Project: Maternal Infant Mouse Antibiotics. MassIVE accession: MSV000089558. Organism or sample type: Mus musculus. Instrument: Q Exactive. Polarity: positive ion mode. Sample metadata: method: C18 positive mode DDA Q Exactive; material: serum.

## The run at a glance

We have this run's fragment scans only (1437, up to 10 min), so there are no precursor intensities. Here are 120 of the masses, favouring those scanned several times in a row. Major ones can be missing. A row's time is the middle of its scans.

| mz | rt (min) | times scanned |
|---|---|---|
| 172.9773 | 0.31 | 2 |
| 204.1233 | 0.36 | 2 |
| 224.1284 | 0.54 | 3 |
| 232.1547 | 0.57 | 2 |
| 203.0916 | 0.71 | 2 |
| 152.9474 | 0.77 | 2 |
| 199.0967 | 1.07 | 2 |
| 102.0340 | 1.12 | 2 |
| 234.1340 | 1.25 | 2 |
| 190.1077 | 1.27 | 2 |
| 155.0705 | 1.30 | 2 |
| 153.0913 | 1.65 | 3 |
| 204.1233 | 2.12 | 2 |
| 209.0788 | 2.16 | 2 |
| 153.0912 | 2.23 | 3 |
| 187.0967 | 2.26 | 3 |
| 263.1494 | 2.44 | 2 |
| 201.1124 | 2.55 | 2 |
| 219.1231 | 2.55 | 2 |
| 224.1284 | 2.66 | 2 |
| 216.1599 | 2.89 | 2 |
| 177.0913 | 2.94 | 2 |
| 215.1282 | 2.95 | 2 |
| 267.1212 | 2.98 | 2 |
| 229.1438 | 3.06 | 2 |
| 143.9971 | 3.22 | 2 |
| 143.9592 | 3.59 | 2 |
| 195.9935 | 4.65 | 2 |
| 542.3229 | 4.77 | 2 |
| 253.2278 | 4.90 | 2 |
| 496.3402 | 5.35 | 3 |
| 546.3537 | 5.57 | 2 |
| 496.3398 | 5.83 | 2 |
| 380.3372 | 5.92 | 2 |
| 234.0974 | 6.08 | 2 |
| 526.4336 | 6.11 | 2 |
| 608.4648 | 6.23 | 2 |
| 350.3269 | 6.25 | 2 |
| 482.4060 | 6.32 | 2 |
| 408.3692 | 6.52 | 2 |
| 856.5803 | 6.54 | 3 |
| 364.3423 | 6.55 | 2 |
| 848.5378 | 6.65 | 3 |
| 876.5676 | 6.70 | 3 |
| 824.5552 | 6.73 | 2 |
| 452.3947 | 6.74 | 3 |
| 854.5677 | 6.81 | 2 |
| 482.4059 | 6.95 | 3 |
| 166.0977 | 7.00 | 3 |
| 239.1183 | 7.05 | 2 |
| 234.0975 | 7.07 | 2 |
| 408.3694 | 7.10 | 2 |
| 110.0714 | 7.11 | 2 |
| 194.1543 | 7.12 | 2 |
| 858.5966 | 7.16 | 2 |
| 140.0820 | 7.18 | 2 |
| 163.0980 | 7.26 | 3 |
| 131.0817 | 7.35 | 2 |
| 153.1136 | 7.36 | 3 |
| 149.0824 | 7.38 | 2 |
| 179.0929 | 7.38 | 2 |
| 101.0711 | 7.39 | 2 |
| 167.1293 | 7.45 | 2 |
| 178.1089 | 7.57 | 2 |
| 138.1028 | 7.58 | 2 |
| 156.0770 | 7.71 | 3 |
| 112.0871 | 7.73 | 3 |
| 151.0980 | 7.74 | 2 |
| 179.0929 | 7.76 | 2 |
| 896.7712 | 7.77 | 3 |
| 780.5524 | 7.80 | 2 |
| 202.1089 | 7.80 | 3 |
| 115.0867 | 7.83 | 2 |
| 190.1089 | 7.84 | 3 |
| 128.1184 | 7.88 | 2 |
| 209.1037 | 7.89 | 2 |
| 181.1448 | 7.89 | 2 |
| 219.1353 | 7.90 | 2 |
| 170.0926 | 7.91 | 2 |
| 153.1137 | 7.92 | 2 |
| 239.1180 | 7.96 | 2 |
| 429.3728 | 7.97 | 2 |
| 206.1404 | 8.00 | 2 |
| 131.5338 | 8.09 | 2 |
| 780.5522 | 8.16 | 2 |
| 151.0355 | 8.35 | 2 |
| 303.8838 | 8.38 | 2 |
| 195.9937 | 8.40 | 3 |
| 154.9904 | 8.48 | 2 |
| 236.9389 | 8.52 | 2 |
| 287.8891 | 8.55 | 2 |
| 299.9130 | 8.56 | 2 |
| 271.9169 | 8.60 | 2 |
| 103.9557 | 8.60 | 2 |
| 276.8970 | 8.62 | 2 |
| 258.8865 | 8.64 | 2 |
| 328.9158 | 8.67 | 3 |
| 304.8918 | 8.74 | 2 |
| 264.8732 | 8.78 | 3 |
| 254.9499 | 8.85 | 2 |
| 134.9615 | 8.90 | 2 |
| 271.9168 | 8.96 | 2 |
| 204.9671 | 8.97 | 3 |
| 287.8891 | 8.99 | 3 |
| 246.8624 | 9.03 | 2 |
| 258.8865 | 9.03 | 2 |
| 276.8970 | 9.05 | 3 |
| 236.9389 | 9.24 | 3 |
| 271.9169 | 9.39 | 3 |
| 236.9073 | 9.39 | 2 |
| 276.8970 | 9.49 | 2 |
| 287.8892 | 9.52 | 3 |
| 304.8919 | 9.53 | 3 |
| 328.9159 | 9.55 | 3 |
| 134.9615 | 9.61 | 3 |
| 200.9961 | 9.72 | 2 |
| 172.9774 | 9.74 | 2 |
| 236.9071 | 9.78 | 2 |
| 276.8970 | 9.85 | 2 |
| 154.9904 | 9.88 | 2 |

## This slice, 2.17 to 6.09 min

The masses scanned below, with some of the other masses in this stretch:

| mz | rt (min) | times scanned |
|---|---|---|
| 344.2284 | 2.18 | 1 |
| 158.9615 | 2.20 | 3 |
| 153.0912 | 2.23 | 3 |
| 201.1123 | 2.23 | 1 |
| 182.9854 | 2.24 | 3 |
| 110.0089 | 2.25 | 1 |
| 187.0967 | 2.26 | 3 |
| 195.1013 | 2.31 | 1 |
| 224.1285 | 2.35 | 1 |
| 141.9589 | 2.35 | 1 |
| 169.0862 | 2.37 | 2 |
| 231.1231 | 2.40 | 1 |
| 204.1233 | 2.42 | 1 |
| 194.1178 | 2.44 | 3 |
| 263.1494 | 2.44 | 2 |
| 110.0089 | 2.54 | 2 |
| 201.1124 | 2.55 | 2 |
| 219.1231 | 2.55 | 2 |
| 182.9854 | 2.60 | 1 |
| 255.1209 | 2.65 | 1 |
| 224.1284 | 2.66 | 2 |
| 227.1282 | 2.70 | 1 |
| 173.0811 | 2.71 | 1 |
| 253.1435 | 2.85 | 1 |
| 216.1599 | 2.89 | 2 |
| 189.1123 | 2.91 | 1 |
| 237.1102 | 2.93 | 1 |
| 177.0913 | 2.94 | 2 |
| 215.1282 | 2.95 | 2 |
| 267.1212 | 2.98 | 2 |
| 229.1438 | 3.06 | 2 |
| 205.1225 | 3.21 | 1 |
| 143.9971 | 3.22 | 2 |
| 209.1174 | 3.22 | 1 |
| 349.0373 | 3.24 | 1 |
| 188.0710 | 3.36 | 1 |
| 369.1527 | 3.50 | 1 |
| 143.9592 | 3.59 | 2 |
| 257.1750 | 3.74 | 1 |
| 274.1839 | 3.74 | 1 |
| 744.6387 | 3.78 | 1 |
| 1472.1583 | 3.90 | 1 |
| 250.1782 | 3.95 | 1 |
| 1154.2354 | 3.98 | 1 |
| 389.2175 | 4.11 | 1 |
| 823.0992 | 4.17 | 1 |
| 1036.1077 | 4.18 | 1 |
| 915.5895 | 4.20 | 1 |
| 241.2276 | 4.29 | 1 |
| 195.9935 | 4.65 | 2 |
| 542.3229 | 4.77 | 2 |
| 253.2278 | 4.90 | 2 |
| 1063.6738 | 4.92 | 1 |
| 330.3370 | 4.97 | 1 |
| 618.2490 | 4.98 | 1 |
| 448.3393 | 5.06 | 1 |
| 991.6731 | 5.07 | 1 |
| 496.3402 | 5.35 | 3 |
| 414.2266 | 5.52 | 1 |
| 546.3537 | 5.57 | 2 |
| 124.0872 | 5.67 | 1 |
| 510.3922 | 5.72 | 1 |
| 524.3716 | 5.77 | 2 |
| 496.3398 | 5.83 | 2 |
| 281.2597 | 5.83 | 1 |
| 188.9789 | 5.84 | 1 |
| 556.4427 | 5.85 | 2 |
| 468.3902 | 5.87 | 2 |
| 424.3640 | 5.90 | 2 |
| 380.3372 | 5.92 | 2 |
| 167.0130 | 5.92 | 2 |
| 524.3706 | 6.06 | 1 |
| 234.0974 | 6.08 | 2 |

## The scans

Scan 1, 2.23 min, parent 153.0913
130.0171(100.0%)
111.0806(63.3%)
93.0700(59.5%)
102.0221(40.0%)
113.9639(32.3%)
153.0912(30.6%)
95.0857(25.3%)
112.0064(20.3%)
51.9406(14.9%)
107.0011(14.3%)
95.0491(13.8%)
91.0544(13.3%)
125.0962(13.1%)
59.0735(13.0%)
The ion is C9H13O2+.

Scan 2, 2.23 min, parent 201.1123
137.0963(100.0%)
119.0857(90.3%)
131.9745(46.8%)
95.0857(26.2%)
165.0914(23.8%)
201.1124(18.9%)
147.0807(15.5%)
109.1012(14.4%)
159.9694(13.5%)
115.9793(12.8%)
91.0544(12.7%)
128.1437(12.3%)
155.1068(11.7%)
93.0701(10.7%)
Ion C10H17O4+, likely [M+H]+ of C10H16O4; structure open.
Structure candidates, most likely first: 0.07 2-(cyclohexylmethyl)propanedioic acid, O=C(O)C(CC1CCCCC1)C(=O)O as [M+H]+ | 0.06 Hydroxysebacic acid, O=C(O)CCCCCCC(O)CC(=O)O as [M+H-H2O]+ | 0.87 not listed
Annotated peaks: 201.1124: C10H17O4+ (precursor) | 165.0914: C10H13O2+ loss of 2 H2O | 155.1068: C9H15O2+ loss of CH2O2 | 147.0807: C10H11O+ loss of 3 H2O | 137.0963: C9H13O+ loss of CH2O2 + H2O | 119.0857: C9H11+ | 109.1012: C8H13+ loss of C2H4O4 | 95.0857: C7H11+ loss of C3H6O4 | 93.0701: C7H9+ loss of C3H8O4 | 91.0544: C7H7+

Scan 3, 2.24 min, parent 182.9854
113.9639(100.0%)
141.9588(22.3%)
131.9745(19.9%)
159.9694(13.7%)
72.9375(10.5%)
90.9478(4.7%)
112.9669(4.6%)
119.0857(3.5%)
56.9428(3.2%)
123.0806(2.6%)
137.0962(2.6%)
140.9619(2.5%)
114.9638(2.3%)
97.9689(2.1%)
Reads as inorganic or metal-containing ion.

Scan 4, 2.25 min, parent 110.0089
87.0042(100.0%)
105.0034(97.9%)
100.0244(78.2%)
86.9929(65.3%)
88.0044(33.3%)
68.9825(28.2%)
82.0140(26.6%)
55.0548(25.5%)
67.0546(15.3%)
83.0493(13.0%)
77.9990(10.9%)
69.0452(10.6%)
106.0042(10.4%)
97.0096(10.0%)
Likely magnesium adduct ion: MgC3H4NO2+.

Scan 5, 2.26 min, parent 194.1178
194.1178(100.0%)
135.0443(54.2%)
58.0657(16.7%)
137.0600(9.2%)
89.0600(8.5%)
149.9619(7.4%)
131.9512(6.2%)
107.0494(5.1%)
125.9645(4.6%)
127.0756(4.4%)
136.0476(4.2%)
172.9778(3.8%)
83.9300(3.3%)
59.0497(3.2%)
Best ion formula, uncertain: C11H16NO2+.
Structure candidates for C11H16NO2 [M]+, most likely first: 0.36 (3-carboxyphenyl)methyl-trimethylazanium, C[N+](C)(C)Cc1cccc(C(=O)O)c1 | 0.05 (4-carboxyphenyl)methyl-trimethylazanium, C[N+](C)(C)Cc1ccc(C(=O)O)cc1 | 0.59 not listed
Annotated peaks: 194.1178: C11H16NO2+ (precursor) | 137.0600: C8H9O2+ loss of C3H7N | 135.0443: C8H7O2+ loss of C3H9N | 127.0756: C7H11O2+ loss of C4H5N | 107.0494: C7H7O+ loss of C4H9NO | 59.0497: C3H7O+ loss of C8H9NO | 58.0657: C3H8N+ loss of C8H8O2

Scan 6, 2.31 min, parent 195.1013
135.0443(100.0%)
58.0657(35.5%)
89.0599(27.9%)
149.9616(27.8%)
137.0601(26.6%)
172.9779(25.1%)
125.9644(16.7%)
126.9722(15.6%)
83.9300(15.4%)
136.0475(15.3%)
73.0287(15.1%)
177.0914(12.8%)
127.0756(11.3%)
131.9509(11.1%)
Best ion formula, uncertain: C11H15O3+.
Annotated peaks: 177.0914: C11H13O2+ loss of H2O | 137.0601: C8H9O2+ loss of C3H6O | 135.0443: C8H7O2+ loss of C3H8O | 127.0756: C7H11O2+ loss of C4H4O | 73.0287: C3H5O2+ loss of C8H10O

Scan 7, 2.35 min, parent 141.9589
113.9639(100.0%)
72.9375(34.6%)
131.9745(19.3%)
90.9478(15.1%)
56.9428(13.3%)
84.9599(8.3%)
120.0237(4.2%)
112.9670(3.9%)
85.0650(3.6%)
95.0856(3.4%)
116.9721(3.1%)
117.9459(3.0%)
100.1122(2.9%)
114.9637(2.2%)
Reads as inorganic or metal-containing ion.

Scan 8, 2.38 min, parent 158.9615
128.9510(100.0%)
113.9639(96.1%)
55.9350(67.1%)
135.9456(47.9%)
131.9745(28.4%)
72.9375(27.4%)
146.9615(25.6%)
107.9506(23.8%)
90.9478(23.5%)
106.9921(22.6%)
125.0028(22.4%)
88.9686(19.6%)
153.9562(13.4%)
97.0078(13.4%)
Reads as salt cluster ion.

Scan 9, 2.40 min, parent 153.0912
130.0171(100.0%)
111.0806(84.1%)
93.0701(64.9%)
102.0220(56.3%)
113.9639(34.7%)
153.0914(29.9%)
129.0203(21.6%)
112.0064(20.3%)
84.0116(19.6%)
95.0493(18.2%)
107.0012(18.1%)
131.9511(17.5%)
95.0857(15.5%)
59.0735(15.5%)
Ion C9H13O2+, likely [M+H]+ of C9H12O2; structure open. Some main peaks are unassigned, so the spectrum may be mixed.

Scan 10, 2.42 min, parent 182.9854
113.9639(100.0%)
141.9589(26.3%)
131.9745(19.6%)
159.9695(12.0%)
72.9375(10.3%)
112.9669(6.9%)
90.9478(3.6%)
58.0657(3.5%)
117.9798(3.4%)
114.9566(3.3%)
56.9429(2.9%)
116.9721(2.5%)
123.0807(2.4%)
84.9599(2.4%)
Reads as inorganic or metal-containing ion.

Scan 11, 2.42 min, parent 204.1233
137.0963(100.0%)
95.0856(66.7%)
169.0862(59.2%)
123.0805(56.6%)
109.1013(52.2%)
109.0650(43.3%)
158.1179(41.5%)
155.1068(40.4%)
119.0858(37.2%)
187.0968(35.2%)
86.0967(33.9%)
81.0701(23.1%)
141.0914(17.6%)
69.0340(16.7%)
The ion is C9H18NO4+.
Annotated peaks: 187.0968: C9H15O4+ loss of NH3 | 169.0862: C9H13O3+ loss of H2O + NH3 | 158.1179: C8H16NO2+ loss of CH2O2 | 141.0914: C8H13O2+ loss of CH5NO2 | 123.0805: C8H11O+ | 109.1013: C8H13+ loss of CH5NO4 | 109.0650: C7H9O+ | 95.0856: C7H11+ loss of C2H7NO4 | 81.0701: C6H9+ loss of C3H9NO4 | 69.0340: C4H5O+ loss of C5H13NO3

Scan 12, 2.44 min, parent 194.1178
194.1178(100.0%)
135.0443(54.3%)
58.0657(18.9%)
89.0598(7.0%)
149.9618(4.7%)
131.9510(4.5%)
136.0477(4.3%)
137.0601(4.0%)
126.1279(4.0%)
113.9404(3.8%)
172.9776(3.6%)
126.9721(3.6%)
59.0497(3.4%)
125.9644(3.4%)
Best ion formula, uncertain: C11H16NO2+.
Structure candidates for C11H16NO2 [M]+, most likely first: 0.36 (3-carboxyphenyl)methyl-trimethylazanium, C[N+](C)(C)Cc1cccc(C(=O)O)c1 | 0.05 (4-carboxyphenyl)methyl-trimethylazanium, C[N+](C)(C)Cc1ccc(C(=O)O)cc1 | 0.59 not listed
Annotated peaks: 194.1178: C11H16NO2+ (precursor) | 137.0601: C8H9O2+ loss of C3H7N | 135.0443: C8H7O2+ loss of C3H9N | 59.0497: C3H7O+ loss of C8H9NO | 58.0657: C3H8N+ loss of C8H8O2

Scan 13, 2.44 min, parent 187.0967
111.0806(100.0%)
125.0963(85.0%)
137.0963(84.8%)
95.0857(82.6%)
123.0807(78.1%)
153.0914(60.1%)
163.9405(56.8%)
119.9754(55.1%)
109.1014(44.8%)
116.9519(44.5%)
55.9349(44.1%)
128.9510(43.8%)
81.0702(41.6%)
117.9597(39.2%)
Ion C9H15O4+, likely [M+H]+ of C9H14O4; structure open.

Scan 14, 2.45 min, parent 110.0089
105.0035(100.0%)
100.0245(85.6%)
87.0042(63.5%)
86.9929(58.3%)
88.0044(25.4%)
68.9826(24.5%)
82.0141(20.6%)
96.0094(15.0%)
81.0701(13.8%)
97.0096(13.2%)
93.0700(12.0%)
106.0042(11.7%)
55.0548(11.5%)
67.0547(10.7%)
Likely magnesium adduct ion: MgC3H4NO2+.

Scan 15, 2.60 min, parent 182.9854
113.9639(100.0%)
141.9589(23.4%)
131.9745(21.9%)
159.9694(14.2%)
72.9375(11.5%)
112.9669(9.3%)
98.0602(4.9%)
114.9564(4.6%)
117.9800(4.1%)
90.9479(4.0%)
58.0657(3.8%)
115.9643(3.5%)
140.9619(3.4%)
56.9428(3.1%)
Reads as inorganic or metal-containing ion.

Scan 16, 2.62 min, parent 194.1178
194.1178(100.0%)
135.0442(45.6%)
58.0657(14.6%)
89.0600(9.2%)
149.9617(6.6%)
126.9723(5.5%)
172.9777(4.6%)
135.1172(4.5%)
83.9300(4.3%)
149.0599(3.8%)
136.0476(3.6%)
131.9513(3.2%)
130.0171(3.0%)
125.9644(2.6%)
Best ion formula, uncertain: C11H16NO2+.
Structure candidates for C11H16NO2 [M]+, most likely first: 0.36 (3-carboxyphenyl)methyl-trimethylazanium, C[N+](C)(C)Cc1cccc(C(=O)O)c1 | 0.05 (4-carboxyphenyl)methyl-trimethylazanium, C[N+](C)(C)Cc1ccc(C(=O)O)cc1 | 0.59 not listed
Annotated peaks: 194.1178: C11H16NO2+ (precursor) | 149.0599: C9H9O2+ loss of C2H7N | 135.1172: C10H15+ loss of CHNO2 | 135.0442: C8H7O2+ loss of C3H9N | 58.0657: C3H8N+ loss of C8H8O2

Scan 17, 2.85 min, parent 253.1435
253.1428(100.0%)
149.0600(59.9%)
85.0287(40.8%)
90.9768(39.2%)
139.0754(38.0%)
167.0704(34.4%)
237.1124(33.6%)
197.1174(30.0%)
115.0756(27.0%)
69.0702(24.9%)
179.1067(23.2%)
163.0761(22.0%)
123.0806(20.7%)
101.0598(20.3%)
Best ion formula, uncertain: C14H21O4+.
Structure candidates for C14H20O4 [M+H]+, most likely first: 0.06 CC1(C)COC(C2C3CC4OC(=O)CC4C32)OC1 | 0.04 CC1(C)C(C=CC(=O)OC2CCCC2)C1C(=O)O | 0.90 not listed
Annotated peaks: 253.1428: C14H21O4+ (precursor) | 237.1124: C13H17O4+ loss of CH4 | 197.1174: C11H17O3+ loss of C3H4O | 179.1067: C11H15O2+ loss of C3H6O2 | 167.0704: C9H11O3+ loss of C5H10O | 163.0761: C10H11O2+ loss of C4H10O2 | 149.0600: C9H9O2+ loss of C5H12O2 | 139.0754: C8H11O2+ loss of C6H10O2 | 123.0806: C8H11O+ loss of C6H10O3 | 115.0756: C6H11O2+ loss of C8H10O2 | 101.0598: C5H9O2+ loss of C9H12O2 | 85.0287: C4H5O2+ loss of C10H16O2 | 69.0702: C5H9+ loss of C9H12O4

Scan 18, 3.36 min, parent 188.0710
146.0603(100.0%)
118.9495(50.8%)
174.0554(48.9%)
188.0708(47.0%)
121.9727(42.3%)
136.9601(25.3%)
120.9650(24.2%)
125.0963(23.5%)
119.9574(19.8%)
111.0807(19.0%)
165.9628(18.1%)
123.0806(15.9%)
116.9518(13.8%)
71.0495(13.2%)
The ion is C11H10NO2+. Some main peaks are unassigned, so the spectrum may be mixed.

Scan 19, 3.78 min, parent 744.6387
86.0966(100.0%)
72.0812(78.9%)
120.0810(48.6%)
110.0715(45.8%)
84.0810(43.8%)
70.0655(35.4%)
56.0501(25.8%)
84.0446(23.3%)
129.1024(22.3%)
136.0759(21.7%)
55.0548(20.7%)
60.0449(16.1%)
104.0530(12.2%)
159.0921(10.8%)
By mass alone: 159.0921 C10H11N2+, 136.0759 C8H10NO+, 129.1024 C6H13N2O+, 120.0810 C8H10N+, 110.0715 C5H8N3+, 86.0966 C5H12N+, 84.0810 C5H10N+, 84.0446 C4H6NO+, 72.0812 C4H10N+, 70.0655 C4H8N+, 60.0449 C2H6NO+.

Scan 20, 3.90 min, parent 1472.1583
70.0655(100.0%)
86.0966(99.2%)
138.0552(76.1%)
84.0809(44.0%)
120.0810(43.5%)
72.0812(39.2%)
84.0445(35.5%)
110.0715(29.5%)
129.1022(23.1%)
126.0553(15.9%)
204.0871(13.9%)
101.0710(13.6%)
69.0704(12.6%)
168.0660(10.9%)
By mass alone: 168.0660 C8H10NO3+, 138.0552 C7H8NO2+, 129.1022 C6H13N2O+, 126.0553 C6H8NO2+, 120.0810 C8H10N+, 110.0715 C5H8N3+, 101.0710 C4H9N2O+, 86.0966 C5H12N+, 84.0809 C5H10N+, 84.0445 C4H6NO+, 72.0812 C4H10N+, 70.0655 C4H8N+, 69.0704 C5H9+.

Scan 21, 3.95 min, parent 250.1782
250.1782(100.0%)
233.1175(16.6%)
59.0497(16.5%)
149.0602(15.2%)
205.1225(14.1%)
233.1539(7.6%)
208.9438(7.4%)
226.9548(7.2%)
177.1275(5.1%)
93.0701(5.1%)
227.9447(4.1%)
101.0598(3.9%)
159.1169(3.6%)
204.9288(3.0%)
The ion is C13H25NNaO2+. Another ion of the same compound would help confirm this.

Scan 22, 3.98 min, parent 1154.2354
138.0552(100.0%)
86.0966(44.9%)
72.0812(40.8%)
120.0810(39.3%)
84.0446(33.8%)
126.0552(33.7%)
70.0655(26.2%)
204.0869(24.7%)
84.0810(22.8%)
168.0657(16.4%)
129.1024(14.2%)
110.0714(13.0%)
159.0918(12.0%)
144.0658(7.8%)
By mass alone: 168.0657 C8H10NO3+, 159.0918 C10H11N2+, 144.0658 C6H10NO3+, 138.0552 C7H8NO2+, 129.1024 C6H13N2O+, 126.0552 C6H8NO2+, 120.0810 C8H10N+, 110.0714 C5H8N3+, 86.0966 C5H12N+, 84.0810 C5H10N+, 84.0446 C4H6NO+, 72.0812 C4H10N+, 70.0655 C4H8N+.

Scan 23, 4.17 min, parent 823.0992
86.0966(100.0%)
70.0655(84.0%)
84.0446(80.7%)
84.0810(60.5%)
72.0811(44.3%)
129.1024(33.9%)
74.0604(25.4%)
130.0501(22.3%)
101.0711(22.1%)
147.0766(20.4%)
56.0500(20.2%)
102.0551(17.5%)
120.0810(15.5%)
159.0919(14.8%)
By mass alone: 159.0919 C10H11N2+, 147.0766 C5H11N2O3+, 130.0501 C5H8NO3+, 129.1024 C6H13N2O+, 120.0810 C8H10N+, 102.0551 C4H8NO2+, 101.0711 C4H9N2O+, 86.0966 C5H12N+, 84.0810 C5H10N+, 84.0446 C4H6NO+, 74.0604 C3H8NO+, 72.0811 C4H10N+, 70.0655 C4H8N+, 56.0500 C3H6N+.

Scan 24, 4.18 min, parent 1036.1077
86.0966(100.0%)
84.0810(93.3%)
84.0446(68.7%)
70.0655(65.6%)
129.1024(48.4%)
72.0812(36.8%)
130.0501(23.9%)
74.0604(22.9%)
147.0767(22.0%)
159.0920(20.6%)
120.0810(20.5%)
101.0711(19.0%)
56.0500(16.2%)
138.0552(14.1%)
By mass alone: 159.0920 C10H11N2+, 147.0767 C5H11N2O3+, 138.0552 C7H8NO2+, 130.0501 C5H8NO3+, 129.1024 C6H13N2O+, 120.0810 C8H10N+, 101.0711 C4H9N2O+, 86.0966 C5H12N+, 84.0810 C5H10N+, 84.0446 C4H6NO+, 74.0604 C3H8NO+, 72.0812 C4H10N+, 70.0655 C4H8N+, 56.0500 C3H6N+.

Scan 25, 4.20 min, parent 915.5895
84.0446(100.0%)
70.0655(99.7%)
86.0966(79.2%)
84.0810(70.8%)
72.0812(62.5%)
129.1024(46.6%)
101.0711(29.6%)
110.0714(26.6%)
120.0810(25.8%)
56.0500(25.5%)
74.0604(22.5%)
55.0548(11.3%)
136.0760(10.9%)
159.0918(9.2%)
By mass alone: 159.0918 C10H11N2+, 136.0760 C8H10NO+, 129.1024 C6H13N2O+, 120.0810 C8H10N+, 110.0714 C5H8N3+, 101.0711 C4H9N2O+, 86.0966 C5H12N+, 84.0810 C5H10N+, 84.0446 C4H6NO+, 74.0604 C3H8NO+, 72.0812 C4H10N+, 70.0655 C4H8N+, 56.0500 C3H6N+.

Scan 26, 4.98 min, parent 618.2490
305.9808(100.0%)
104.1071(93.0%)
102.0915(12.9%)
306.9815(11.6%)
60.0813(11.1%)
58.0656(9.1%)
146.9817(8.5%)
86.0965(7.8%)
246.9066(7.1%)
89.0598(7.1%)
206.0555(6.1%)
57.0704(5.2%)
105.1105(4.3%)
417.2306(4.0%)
By mass alone: 104.1071 C5H14NO+, 102.0915 C5H12NO+, 89.0598 C4H9O2+, 86.0965 C5H12N+, 60.0813 C3H10N+, 58.0656 C3H8N+, 57.0704 C4H9+.

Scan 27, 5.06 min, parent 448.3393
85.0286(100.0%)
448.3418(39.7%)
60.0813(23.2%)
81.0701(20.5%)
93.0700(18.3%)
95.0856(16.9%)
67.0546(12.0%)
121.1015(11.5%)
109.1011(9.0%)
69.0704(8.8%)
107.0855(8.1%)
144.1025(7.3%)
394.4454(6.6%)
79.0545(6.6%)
Best ion formula, uncertain: C22H46N3O6+. Another ion of the same compound would help confirm this.
Annotated peaks: 448.3418: C22H46N3O6+ (precursor) | 144.1025: C7H14NO2+ | 121.1015: C9H13+ | 109.1011: C8H13+ | 107.0855: C8H11+ | 95.0856: C7H11+ | 93.0700: C7H9+ | 85.0286: C4H5O2+ | 81.0701: C6H9+ | 79.0545: C6H7+ | 69.0704: C5H9+ | 67.0546: C5H7+ | 60.0813: C3H10N+

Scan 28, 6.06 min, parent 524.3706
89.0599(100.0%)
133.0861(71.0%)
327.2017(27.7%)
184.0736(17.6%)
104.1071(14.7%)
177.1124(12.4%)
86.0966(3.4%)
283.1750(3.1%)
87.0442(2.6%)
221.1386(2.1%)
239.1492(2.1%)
Best ion formula, uncertain: C26H55NO7P+. Class: Glycerophospholipids. A better scan would help confirm this.
Annotated peaks: 184.0736: C5H15NO4P+ | 104.1071: C5H14NO+

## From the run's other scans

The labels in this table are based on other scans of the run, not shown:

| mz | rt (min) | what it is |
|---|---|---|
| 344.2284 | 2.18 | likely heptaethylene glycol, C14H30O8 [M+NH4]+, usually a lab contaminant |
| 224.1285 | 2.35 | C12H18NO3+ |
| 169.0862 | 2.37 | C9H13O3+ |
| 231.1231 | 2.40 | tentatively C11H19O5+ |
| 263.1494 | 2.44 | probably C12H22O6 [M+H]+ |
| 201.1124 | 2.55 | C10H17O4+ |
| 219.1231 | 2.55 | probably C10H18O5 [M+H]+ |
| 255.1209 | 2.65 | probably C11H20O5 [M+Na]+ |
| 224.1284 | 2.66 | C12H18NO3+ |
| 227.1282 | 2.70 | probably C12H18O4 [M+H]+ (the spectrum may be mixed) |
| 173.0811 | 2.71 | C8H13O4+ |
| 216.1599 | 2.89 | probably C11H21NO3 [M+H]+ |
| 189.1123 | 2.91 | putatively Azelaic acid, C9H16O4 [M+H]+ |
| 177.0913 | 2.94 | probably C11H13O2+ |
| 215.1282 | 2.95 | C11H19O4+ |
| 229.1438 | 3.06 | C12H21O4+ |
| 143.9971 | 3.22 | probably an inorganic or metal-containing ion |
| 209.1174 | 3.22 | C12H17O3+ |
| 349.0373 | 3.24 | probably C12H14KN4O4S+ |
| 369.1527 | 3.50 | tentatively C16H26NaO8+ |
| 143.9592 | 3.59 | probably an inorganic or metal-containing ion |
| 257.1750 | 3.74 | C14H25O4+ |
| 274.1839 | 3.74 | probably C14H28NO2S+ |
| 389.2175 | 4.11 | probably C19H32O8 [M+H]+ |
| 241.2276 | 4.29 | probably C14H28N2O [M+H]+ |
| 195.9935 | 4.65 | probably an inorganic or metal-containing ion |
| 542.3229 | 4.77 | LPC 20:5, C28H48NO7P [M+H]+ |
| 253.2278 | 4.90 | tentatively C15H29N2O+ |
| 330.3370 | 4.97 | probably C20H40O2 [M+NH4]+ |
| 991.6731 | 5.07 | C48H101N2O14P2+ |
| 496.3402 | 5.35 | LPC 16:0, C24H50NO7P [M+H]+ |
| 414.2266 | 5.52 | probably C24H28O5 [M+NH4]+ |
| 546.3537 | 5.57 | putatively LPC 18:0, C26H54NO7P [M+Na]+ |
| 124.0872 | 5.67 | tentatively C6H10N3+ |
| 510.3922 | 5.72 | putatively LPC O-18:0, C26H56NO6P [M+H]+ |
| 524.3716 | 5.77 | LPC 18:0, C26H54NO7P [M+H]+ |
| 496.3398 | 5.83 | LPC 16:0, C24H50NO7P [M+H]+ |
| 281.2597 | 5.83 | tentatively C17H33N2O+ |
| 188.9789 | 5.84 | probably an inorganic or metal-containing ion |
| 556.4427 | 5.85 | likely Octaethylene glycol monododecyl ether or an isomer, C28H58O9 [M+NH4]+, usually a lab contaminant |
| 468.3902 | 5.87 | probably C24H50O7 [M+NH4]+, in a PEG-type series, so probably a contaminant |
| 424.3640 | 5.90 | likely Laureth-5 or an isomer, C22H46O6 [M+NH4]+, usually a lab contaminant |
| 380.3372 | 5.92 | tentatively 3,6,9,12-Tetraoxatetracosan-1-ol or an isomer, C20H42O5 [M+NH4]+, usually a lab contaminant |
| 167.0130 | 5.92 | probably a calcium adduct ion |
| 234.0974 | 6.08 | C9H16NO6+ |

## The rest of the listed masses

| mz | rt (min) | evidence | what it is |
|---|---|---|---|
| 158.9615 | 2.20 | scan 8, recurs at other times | probably a salt cluster ion (perhaps background, or a peak's tail) |
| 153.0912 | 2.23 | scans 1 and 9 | probably C9H12O2 [M+H]+ (the spectrum may be mixed) |
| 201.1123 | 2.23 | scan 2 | probably C10H16O4 [M+H]+ |
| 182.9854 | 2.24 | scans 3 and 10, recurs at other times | probably an inorganic or metal-containing ion (perhaps background, or a peak's tail) |
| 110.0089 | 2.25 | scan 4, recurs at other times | probably a magnesium adduct ion (perhaps background, or a peak's tail) |
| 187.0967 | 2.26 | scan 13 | probably C9H14O4 [M+H]+ |
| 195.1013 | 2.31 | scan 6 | tentatively C11H15O3+ |
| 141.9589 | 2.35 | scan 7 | probably an inorganic or metal-containing ion |
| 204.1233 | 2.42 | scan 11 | C9H18NO4+ |
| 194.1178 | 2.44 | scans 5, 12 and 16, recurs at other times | tentatively C11H16NO2+ (perhaps background, or a peak's tail) |
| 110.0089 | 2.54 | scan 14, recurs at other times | probably a magnesium adduct ion (perhaps background, or a peak's tail) |
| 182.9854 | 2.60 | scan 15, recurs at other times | probably an inorganic or metal-containing ion (perhaps background, or a peak's tail) |
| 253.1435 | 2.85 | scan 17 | tentatively C14H21O4+ |
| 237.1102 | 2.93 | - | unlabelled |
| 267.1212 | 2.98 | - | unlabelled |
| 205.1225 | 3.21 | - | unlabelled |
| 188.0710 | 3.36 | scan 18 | probably C11H10NO2+ (the spectrum may be mixed) |
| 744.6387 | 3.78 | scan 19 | unlabelled |
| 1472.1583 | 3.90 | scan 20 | unlabelled |
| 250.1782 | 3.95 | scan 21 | probably C13H25NNaO2+ |
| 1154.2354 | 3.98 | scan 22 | unlabelled |
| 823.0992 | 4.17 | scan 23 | unlabelled |
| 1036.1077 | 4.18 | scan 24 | unlabelled |
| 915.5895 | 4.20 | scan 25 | unlabelled |
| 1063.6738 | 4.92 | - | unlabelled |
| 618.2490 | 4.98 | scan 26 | unlabelled |
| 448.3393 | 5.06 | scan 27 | tentatively C22H46N3O6+ |
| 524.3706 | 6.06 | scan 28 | tentatively C26H55NO7P+ |